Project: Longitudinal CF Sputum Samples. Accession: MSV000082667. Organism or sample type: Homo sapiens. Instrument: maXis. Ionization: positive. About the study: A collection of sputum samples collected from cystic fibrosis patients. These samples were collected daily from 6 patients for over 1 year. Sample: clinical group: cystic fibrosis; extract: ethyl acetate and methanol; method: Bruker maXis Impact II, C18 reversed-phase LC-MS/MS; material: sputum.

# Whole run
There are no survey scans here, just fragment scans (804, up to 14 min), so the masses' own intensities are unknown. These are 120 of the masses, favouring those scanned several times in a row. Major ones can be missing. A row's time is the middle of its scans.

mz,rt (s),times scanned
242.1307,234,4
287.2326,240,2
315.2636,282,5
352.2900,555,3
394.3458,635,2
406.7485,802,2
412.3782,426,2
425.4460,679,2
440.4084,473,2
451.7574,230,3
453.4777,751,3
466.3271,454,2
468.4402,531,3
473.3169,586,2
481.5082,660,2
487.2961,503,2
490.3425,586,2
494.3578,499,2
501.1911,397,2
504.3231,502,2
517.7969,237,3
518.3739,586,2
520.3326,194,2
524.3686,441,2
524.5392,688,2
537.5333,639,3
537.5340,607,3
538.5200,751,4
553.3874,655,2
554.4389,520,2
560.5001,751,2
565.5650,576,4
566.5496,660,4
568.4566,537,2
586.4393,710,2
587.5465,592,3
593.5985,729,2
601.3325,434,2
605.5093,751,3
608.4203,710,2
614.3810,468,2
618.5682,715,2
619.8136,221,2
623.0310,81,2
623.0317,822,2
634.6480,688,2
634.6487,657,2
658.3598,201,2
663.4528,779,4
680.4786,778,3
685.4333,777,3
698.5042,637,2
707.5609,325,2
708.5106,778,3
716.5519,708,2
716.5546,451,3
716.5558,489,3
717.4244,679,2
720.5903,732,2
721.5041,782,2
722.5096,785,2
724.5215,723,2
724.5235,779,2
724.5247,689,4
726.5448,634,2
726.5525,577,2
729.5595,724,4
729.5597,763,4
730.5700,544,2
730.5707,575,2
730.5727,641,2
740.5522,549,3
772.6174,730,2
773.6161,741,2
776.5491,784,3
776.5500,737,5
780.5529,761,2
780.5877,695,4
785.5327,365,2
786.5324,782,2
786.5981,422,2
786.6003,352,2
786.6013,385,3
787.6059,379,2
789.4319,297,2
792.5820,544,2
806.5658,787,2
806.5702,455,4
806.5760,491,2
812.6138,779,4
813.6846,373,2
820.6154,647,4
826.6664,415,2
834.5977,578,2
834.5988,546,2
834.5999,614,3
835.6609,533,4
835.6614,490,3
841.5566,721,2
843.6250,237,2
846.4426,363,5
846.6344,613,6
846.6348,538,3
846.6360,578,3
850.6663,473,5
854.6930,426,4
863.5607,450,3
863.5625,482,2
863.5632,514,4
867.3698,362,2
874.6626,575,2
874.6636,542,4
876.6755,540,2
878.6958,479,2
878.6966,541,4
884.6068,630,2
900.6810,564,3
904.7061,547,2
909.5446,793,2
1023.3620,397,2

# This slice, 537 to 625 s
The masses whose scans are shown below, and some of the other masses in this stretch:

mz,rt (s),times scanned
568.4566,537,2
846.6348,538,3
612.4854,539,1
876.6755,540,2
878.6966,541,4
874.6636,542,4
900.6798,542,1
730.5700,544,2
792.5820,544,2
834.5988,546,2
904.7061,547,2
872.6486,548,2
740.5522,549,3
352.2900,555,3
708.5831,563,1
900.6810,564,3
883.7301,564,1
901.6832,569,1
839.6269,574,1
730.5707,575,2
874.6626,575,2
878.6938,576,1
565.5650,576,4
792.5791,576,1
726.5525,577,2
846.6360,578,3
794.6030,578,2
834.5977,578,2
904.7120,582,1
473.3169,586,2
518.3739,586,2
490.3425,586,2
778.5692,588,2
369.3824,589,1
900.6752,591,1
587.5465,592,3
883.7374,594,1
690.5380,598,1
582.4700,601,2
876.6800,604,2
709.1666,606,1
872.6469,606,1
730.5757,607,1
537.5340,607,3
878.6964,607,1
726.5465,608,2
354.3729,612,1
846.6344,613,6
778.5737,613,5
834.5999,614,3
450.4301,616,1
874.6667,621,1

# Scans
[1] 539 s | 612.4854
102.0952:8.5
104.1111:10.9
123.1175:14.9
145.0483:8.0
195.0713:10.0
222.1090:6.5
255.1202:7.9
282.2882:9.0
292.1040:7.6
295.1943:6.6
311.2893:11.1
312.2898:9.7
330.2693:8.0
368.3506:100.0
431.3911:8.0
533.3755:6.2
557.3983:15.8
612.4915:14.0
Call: Ion formula probably C35H66NO7+. A better scan would help confirm this.

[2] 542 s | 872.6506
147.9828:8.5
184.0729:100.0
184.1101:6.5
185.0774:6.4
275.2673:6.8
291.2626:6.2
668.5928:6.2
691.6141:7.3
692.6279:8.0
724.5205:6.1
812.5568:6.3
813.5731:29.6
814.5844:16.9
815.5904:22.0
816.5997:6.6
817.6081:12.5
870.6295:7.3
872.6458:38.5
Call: [M+H]+ of PC O-44:8, C52H90NO7P (rule-based lipid annotation). Only the total of carbons and double bonds is known.
Annotated peaks:
  872.6458 C52H91NO7P+ precursor
  817.6081 C49H86O7P+
  815.5904 C48H82NO7P+•
  184.1101 C6H19NO3P+

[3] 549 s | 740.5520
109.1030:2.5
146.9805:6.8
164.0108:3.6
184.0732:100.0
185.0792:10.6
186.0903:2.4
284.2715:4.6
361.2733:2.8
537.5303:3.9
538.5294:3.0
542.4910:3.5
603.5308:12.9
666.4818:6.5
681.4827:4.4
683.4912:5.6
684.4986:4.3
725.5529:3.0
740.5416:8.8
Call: Probably PC O-34:4, C42H78NO7P, as [M+H]+. (p = 0.76).
Annotated peaks:
  684.4986 C38H71NO7P+

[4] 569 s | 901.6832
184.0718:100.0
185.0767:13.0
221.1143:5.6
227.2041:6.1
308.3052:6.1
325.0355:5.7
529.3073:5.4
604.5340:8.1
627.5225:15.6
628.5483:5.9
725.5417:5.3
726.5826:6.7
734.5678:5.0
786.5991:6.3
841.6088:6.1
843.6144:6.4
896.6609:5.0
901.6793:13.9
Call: Ion formula probably C54H95NO7P+. The selected precursor is its M+1 isotope peak.

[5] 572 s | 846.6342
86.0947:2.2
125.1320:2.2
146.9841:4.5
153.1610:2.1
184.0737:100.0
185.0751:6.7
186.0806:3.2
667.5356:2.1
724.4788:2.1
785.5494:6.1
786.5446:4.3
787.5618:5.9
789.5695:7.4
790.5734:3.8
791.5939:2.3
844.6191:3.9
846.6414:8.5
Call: A weak lead: PC O-42:7, C50H88NO7P, [M+H]+. A better scan would help confirm this. (p = 0.62).
Annotated peaks:
  846.6414 C50H89NO7P+ precursor
  787.5618 C47H80O7P+
  146.9841 C4H4O4P+

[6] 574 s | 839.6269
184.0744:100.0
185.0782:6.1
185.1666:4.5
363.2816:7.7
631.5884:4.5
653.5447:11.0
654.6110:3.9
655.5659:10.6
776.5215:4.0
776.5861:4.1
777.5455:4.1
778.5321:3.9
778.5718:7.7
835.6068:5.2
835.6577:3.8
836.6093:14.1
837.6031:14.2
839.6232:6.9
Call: Likely formula C47H84NO8P ([M+NH4]+, ion C47H88N2O8P+). (p = 0.75).
Annotated peaks:
  839.6232 C47H88N2O8P+ precursor
  185.1666 C10H21N2O+

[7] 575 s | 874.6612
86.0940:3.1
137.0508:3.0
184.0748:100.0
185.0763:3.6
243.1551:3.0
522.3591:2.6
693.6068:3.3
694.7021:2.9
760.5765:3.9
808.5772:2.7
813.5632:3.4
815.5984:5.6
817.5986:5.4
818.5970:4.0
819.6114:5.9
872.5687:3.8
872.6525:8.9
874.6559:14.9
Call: A weak lead: PC O-44:7, C52H92NO7P, [M+H]+. A better scan would help confirm this. (p = 0.70).
Annotated peaks:
  815.5984 C49H84O7P+

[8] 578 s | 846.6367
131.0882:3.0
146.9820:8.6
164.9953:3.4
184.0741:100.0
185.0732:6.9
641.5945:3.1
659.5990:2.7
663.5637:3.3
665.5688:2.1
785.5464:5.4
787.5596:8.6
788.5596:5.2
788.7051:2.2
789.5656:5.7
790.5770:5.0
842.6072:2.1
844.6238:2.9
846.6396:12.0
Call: A weak lead: PC O-42:7, C50H88NO7P, [M+H]+. A better scan would help confirm this. (p = 0.63).
Annotated peaks:
  846.6396 C50H89NO7P+ precursor
  790.5770 C46H81NO7P+
  788.5596 C46H79NO7P+

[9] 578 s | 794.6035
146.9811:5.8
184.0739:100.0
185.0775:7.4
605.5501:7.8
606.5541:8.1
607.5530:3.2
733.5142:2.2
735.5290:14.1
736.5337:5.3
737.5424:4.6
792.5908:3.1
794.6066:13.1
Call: Probably PC O-38:5, C46H84NO7P, as [M+H]+. A better scan would help confirm this. (p = 0.80).
Annotated peaks:
  794.6066 C46H85NO7P+ precursor
  605.5501 C39H73O4+

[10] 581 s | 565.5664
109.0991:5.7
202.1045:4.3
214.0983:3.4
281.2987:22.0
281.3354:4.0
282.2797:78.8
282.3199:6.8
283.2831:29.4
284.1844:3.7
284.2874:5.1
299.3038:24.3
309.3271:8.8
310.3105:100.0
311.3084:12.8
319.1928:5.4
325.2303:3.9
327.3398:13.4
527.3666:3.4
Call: Likely N-[2-(hexadecanoylamino)ethyl]octadecanamide, CCCCCCCCCCCCCCCCCC(=O)NCCNC(=O)CCCCCCCCCCCCCCC or a close isomer (C36H72N2O2, [M+H]+). (p = 0.74). Likely class: Fatty Acyls. A better scan would help confirm this.
Annotated peaks:
  327.3398 C20H43N2O+
  311.3084 C19H39N2O+
  310.3105 C20H40NO+
  309.3271 C20H41N2+
  282.2797 C18H36NO+

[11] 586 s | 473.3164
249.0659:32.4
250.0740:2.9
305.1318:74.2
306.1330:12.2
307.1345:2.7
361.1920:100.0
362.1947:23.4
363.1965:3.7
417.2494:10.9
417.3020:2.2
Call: Likely formula C29H45O3P ([M+H]+, ion C29H46O3P+). (p = 0.92).
Chance of each structure for C29H45O3P [M+H]+:
  25% CC(C)(C)c1ccc(OP(C)(=O)Oc2ccc(C(C)(C)C)cc2C(C)(C)C)c(C(C)(C)C)c1
  14% bis(2,4-ditert-butylphenyl) methyl phosphite, COP(Oc1ccc(C(C)(C)C)cc1C(C)(C)C)Oc1ccc(C(C)(C)C)cc1C(C)(C)C
  11% Cc1cc(C(C)(C)C)c(OP(O)Oc2ccc(C(C)(C)C)cc2C(C)(C)C)c(C(C)(C)C)c1
  50% not listed
Annotated peaks:
  361.1920 C21H30O3P+
  305.1318 C17H22O3P+

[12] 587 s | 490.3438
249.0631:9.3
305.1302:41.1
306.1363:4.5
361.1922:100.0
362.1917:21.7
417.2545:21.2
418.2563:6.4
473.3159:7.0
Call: Elutes with scan 11, and together they fit one molecule, C29H45O3P, as [M+H]+ there and [M+NH4]+ here. The ion is then C29H49NO3P+.
Annotated peaks:
  417.2545 C25H38O3P+
  362.1917 C20H29NO3P+
  361.1922 C21H30O3P+
  305.1302 C17H22O3P+

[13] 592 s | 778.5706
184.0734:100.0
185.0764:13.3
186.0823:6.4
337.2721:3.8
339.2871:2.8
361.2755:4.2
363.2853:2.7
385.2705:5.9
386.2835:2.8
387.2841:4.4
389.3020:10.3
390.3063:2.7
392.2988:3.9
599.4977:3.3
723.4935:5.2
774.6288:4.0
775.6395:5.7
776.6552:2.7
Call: Ion formula probably C45H81NO7P+. (p = 0.76).
Annotated peaks:
  385.2705 C18H42O6P+
  361.2755 C23H37O3+

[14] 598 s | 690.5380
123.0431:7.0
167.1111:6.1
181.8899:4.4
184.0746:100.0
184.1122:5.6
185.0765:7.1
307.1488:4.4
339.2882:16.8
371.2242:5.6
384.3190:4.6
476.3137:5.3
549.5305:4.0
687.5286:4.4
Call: Level 3: PC O-30:1 | C38H76NO7P | [M+H]+.
Annotated peaks:
  476.3137 C24H47NO6P+
  184.1122 C13H14N+

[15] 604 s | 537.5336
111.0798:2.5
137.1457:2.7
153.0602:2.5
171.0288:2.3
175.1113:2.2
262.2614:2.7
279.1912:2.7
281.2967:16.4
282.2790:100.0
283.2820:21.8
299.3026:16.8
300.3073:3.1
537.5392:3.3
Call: Tentatively N-[2-(hexadecanoylamino)ethyl]hexadecanamide, CCCCCCCCCCCCCCCC(=O)NCCNC(=O)CCCCCCCCCCCCCCC or a related isomer (C34H68N2O2, [M+H]+). (p = 0.67). Likely class: Fatty Acyls.
Annotated peaks:
  537.5392 C34H69N2O2+ precursor
  282.2790 C18H36NO+
  281.2967 C18H37N2+

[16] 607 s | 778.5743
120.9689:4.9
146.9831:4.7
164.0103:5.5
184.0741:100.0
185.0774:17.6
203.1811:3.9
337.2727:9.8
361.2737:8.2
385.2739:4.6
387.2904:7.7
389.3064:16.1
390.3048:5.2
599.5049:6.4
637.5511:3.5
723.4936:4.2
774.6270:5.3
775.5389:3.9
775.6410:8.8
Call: Likely formula C45H80NO7P ([M+H]+, ion C45H81NO7P+). (p = 0.73).
Annotated peaks:
  599.5049 C39H67O4+
  389.3064 C25H41O3+
  387.2904 C25H39O3+
  361.2737 C23H37O3+
  337.2727 C21H37O3+
  164.0103 C4H7NO4P+
  120.9689 C2H2O4P+

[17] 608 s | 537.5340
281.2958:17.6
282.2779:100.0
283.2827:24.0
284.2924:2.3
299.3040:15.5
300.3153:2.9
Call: Composition C34H69N2O2+; not identified further. A better scan would help confirm this.

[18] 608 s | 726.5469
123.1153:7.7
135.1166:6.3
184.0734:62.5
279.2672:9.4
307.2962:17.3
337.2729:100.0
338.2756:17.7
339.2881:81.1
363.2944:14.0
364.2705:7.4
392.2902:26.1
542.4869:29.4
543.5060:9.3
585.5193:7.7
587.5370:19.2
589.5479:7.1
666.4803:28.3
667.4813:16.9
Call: Ion formula probably C41H77NO7P+. (p = 0.79). Likely class: Glycerophospholipids.
Annotated peaks:
  363.2944 C26H37N+•
  337.2729 C21H37O3+
  135.1166 C10H15+

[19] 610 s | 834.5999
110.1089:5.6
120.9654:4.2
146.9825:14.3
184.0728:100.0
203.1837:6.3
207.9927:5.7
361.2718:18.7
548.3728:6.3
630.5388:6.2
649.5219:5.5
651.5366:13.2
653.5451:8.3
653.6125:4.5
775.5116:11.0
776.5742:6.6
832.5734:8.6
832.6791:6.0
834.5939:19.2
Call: Likely formula C48H84NO8P ([M+H]+, ion C48H85NO8P+). (p = 0.98). Likely class: Glycerophospholipids.
Annotated peaks:
  834.5939 C48H85NO8P+ precursor
  653.6125 C41H81O5+
  548.3728 C28H55NO7P+

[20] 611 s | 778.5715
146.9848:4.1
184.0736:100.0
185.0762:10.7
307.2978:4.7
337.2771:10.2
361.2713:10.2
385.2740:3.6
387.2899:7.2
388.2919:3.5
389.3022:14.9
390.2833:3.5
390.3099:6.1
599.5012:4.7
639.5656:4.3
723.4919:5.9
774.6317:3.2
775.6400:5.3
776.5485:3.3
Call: Likely formula C45H80NO7P ([M+H]+, ion C45H81NO7P+). (p = 0.73).
Annotated peaks:
  387.2899 C25H39O3+
  146.9848 C4H4O4P+

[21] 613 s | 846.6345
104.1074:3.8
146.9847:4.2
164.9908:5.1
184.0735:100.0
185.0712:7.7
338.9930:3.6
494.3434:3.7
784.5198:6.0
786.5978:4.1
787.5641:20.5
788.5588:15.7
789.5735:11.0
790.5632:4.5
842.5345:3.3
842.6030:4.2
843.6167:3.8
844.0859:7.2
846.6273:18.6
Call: A weak lead: PC O-42:7, C50H88NO7P, [M+H]+. A better scan would help confirm this. (p = 0.69).
Annotated peaks:
  789.5735 C46H80NO7P+•
  788.5588 C46H79NO7P+
  787.5641 C47H80O7P+
  146.9847 C4H4O4P+

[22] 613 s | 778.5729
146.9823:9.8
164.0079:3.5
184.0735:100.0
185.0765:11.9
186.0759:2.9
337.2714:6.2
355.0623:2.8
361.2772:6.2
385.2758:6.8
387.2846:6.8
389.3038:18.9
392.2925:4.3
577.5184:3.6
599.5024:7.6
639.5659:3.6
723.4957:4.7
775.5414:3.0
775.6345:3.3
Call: Likely formula C45H80NO7P ([M+H]+, ion C45H81NO7P+). (p = 0.74).
Annotated peaks:
  599.5024 C39H67O4+
  392.2925 C20H43NO4P+
  389.3038 C25H41O3+
  385.2758 C25H37O3+

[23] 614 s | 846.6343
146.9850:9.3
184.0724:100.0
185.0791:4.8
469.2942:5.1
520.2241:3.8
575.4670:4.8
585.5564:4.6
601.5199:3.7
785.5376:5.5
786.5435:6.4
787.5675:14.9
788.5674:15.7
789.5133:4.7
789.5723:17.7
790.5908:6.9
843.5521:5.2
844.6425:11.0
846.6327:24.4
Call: A weak lead: PC O-42:7, C50H88NO7P, [M+H]+. A better scan would help confirm this. (p = 0.69).
Annotated peaks:
  846.6327 C50H89NO7P+ precursor
  789.5723 C46H80NO7P+•
  787.5675 C47H80O7P+
  146.9850 C4H4O4P+

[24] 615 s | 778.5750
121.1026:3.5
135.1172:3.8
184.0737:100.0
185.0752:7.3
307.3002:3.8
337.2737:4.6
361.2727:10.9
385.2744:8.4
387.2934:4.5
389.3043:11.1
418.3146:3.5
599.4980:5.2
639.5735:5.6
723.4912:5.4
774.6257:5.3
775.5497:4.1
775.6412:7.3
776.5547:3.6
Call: Ion formula probably C45H81NO7P+. (p = 0.76).
Annotated peaks:
  639.5735 C43H75O3+
  389.3043 C25H41O3+
  361.2727 C23H37O3+
  337.2737 C21H37O3+

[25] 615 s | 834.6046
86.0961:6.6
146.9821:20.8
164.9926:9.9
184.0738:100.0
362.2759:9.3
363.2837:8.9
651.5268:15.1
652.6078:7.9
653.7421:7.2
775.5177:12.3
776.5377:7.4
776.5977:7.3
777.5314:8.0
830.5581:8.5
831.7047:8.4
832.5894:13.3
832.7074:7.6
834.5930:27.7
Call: Likely formula C48H84NO8P ([M+H]+, ion C48H85NO8P+). (p = 0.83). Likely class: Glycerophospholipids. A better scan would help confirm this.
Annotated peaks:
  776.5977 C46H83NO6P+
  652.6078 C44H78NO2+
  86.0961 C5H12N+

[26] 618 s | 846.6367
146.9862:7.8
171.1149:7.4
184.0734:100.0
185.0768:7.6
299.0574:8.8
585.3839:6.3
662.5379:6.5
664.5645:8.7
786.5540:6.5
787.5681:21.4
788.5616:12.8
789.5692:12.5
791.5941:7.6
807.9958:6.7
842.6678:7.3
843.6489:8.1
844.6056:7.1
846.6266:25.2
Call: A weak lead: PC O-42:7, C50H88NO7P, [M+H]+. (p = 0.58).
Annotated peaks:
  791.5941 C47H84O7P+
  789.5692 C46H80NO7P+•
  788.5616 C46H79NO7P+
  787.5681 C47H80O7P+

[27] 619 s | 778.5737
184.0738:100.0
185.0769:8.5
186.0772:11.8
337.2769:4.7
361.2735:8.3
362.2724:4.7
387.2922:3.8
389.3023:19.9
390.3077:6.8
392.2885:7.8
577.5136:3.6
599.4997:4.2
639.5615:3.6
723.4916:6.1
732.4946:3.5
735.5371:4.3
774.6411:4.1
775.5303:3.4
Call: Ion formula probably C45H81NO7P+. (p = 0.76).
Annotated peaks:
  735.5371 C43H76O7P+
  362.2724 C22H36NO3+
  361.2735 C23H37O3+

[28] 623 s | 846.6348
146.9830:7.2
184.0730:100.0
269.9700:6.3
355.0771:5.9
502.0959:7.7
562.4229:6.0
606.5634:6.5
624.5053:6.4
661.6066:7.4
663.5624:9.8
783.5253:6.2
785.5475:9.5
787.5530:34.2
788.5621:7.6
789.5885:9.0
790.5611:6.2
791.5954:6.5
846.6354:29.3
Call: Ion formula probably C50H89NO7P+. (p = 0.58).
Annotated peaks:
  846.6354 C50H89NO7P+ precursor
  791.5954 C47H84O7P+
  788.5621 C46H79NO7P+
  562.4229 C30H61NO6P+

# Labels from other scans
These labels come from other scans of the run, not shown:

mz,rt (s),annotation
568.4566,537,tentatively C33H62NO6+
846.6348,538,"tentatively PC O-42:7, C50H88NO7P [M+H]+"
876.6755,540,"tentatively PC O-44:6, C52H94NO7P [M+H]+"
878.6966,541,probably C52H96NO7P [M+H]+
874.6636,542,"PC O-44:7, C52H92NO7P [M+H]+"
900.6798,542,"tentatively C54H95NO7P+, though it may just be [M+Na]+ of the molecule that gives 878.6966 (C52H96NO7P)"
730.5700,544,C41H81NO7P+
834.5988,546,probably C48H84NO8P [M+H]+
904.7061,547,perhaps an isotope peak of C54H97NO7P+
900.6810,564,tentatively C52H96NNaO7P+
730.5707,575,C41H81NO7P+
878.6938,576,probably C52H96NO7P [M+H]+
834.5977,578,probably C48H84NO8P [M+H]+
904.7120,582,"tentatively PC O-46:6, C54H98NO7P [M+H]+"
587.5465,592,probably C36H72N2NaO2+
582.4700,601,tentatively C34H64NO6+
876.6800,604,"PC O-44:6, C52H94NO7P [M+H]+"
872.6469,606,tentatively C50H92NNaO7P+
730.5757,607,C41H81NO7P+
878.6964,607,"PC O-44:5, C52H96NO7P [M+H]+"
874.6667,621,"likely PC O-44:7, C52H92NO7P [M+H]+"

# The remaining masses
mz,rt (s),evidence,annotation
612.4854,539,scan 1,tentatively C35H66NO7+
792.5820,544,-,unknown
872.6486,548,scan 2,"PC O-44:8, C52H90NO7P [M+H]+"
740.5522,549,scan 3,"likely PC O-34:4, C42H78NO7P [M+H]+"
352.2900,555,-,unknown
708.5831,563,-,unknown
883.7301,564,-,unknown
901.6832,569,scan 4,perhaps an isotope peak of C54H95NO7P+
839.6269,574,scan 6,probably C47H84NO8P [M+NH4]+
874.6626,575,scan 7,"tentatively PC O-44:7, C52H92NO7P [M+H]+"
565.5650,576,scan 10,"likely N-[2-(hexadecanoylamino)ethyl]octadecanamide or an isomer, C36H72N2O2 [M+H]+, usually a lab contaminant"
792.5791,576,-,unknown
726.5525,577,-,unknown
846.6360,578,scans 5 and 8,"tentatively PC O-42:7, C50H88NO7P [M+H]+"
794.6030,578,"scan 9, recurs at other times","likely PC O-38:5, C46H84NO7P [M+H]+ (perhaps background, or a peak's tail)"
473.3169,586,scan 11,probably C29H45O3P [M+H]+
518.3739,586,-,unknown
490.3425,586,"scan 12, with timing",probably [M+NH4]+ of the molecule that gives 473.3169 (C29H45O3P)
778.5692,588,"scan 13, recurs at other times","tentatively C45H81NO7P+ (perhaps background, or a peak's tail)"
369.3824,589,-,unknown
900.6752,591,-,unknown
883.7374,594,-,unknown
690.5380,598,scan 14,"PC O-30:1, C38H76NO7P [M+H]+"
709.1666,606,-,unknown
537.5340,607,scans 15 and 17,"tentatively N-[2-(hexadecanoylamino)ethyl]hexadecanamide or an isomer, C34H68N2O2 [M+H]+, usually a lab contaminant"
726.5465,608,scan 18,tentatively C41H77NO7P+
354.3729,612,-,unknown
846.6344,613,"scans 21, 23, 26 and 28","tentatively PC O-42:7, C50H88NO7P [M+H]+"
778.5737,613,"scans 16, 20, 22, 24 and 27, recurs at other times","probably C45H80NO7P [M+H]+ (perhaps background, or a peak's tail)"
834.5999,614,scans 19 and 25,probably C48H84NO8P [M+H]+
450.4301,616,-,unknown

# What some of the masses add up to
- At 586 s, 2 masses probably come from one molecule, C29H45O3P: 473.3169 [M+H]+ and 490.3425 [M+NH4]+.